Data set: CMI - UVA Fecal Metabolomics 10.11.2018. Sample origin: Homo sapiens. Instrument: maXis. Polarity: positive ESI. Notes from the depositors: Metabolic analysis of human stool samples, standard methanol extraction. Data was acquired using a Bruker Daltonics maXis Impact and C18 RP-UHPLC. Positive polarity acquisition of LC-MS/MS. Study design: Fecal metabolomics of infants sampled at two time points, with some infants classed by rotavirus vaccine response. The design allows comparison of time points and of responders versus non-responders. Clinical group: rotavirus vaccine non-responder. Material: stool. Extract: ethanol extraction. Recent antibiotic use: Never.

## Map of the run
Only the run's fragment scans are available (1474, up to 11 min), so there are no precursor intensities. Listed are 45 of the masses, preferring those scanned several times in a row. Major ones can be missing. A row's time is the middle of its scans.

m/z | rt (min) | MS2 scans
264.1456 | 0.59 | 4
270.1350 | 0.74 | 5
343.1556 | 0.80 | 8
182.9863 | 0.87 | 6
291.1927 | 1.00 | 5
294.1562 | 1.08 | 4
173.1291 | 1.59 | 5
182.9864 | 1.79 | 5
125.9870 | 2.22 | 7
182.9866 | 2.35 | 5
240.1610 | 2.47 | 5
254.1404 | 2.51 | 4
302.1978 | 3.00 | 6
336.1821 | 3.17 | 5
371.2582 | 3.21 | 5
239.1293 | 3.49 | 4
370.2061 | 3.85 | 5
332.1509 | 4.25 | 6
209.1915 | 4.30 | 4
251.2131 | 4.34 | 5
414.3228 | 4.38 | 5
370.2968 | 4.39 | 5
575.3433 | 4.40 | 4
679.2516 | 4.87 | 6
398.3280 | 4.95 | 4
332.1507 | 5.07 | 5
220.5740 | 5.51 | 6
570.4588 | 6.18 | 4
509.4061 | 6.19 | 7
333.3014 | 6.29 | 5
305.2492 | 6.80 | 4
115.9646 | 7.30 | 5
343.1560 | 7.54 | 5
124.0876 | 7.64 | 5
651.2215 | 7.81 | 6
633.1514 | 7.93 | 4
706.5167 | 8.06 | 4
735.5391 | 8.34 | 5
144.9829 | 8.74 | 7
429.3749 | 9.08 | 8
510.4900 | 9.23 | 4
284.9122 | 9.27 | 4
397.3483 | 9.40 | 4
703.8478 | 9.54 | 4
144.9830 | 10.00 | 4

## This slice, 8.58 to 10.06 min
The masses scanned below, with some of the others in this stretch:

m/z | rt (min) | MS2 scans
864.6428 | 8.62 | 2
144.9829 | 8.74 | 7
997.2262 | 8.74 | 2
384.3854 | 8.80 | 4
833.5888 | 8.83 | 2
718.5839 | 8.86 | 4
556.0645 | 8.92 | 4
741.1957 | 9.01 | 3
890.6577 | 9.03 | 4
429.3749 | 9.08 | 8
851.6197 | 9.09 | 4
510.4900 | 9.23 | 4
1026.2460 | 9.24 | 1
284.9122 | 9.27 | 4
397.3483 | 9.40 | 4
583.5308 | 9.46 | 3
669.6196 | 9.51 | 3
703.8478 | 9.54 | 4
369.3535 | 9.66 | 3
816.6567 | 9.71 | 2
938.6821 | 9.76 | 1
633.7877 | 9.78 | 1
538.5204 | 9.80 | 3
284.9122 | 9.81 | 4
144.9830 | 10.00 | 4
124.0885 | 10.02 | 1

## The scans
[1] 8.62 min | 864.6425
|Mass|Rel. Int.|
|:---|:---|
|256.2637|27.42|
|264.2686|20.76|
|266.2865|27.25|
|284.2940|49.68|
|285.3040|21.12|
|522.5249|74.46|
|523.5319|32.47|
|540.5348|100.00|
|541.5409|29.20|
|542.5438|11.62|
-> The ion is C46H90NO13+.

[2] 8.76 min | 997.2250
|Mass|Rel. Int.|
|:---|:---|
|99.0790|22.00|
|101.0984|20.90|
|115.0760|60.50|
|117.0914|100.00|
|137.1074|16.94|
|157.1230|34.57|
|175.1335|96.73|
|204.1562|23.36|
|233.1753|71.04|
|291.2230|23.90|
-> Small ions: 137.1074 C8H13N2+. No confident formula. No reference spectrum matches.

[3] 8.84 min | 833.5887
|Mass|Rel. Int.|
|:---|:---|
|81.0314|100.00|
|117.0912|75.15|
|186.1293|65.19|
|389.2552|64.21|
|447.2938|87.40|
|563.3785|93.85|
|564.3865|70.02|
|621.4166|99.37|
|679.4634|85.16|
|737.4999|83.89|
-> No confident formula. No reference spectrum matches.

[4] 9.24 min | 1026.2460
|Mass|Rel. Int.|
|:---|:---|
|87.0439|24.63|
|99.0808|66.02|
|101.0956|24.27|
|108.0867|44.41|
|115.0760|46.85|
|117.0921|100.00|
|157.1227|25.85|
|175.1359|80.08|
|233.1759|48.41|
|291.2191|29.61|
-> Small ions: 117.0921 C6H13O2+, 87.0439 C4H7O2+. No confident formula. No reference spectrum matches.

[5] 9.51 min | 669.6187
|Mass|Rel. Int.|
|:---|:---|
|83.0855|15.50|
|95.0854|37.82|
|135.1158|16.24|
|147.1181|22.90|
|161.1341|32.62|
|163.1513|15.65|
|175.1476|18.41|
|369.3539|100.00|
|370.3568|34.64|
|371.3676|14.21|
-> Tentative composition C45H81O3+. Confidence 0.65.
Peak assignments: 371.3676 C27H47+ | 369.3539 C27H45+ | 161.1341 C12H17+ | 147.1181 C11H15+ | 95.0854 C7H11+ | 83.0855 C6H11+
Structure candidates for C45H80O3 [M+H]+, most likely first: 0.38 CCCCCCC(O)CCCCCCCCCCC(=O)OC1CCC2(C)C(=CCC3C2CCC2(C)C(C(C)CCCC(C)C)CCC32)C1 | 0.09 CCCCCCCCCCCCCCCCCOC(=O)OC1CCC2(C)C(=CCC3C2CCC2(C)C(C(C)CCCC(C)C)CCC32)C1 | 0.05 CC(C)CCCC(C)C1CCC2C3CC=C4CC(OC(=O)CCCCCCCCCCCCCCCCCO)CCC4(C)C3CCC12C | 0.48 none of these

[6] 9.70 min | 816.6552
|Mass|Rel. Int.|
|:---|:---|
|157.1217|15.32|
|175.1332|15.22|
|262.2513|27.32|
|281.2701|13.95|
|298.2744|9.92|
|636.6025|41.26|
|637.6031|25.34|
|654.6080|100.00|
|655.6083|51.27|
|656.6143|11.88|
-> Ion C46H90NO10+, likely [M+H]+ of C46H89NO10; structure open. This scan alone may not settle the call. Confidence 0.86.
Peak assignments: 655.6083 C44H79O3+ | 654.6080 C40H80NO5+ | 298.2744 C18H36NO2+ | 175.1332 C9H19O3+

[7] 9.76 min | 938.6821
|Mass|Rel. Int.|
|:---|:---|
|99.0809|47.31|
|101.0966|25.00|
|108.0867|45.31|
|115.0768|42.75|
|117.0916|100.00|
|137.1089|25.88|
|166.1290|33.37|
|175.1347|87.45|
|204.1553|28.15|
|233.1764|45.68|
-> Small ions: 137.1089 C8H13N2+, 115.0768 C6H11O2+. No confident formula. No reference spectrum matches.

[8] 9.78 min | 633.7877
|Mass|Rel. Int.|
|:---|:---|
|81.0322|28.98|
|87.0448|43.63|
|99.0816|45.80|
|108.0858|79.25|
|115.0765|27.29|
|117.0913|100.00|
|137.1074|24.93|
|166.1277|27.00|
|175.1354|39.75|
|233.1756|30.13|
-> Small ions: 137.1074 C8H13N2+, 115.0765 C6H11O2+, 99.0816 C6H11O+, 87.0448 C4H7O2+. No confident formula. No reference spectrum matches.

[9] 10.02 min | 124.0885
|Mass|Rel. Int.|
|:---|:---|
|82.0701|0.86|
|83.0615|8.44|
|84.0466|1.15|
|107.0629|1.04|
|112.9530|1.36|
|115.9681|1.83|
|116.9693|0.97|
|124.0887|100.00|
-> Losses from the precursor: NH3 to 107.0629. Small ions: 83.0615 C4H7N2+. No confident formula. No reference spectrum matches.

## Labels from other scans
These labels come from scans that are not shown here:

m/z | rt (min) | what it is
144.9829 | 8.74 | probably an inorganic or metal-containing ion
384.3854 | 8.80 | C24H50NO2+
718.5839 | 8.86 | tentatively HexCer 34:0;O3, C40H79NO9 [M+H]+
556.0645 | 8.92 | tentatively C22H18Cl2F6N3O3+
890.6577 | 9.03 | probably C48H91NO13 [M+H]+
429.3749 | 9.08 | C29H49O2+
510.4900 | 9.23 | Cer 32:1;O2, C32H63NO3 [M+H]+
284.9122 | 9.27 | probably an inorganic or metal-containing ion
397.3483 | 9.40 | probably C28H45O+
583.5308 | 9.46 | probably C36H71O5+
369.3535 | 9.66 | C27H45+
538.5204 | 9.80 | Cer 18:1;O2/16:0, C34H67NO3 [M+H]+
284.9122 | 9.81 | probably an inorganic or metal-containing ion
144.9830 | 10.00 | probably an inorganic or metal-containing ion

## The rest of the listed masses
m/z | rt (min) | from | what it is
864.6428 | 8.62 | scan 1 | probably C46H90NO13+
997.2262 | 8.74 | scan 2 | not assigned
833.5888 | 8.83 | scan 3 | not assigned
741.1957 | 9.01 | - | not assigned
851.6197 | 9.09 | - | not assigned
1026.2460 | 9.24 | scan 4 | not assigned
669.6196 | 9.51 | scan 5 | tentatively C45H81O3+
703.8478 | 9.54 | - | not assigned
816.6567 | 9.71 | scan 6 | probably C46H89NO10 [M+H]+
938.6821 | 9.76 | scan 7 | not assigned
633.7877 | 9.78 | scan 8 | not assigned
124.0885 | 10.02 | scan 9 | not assigned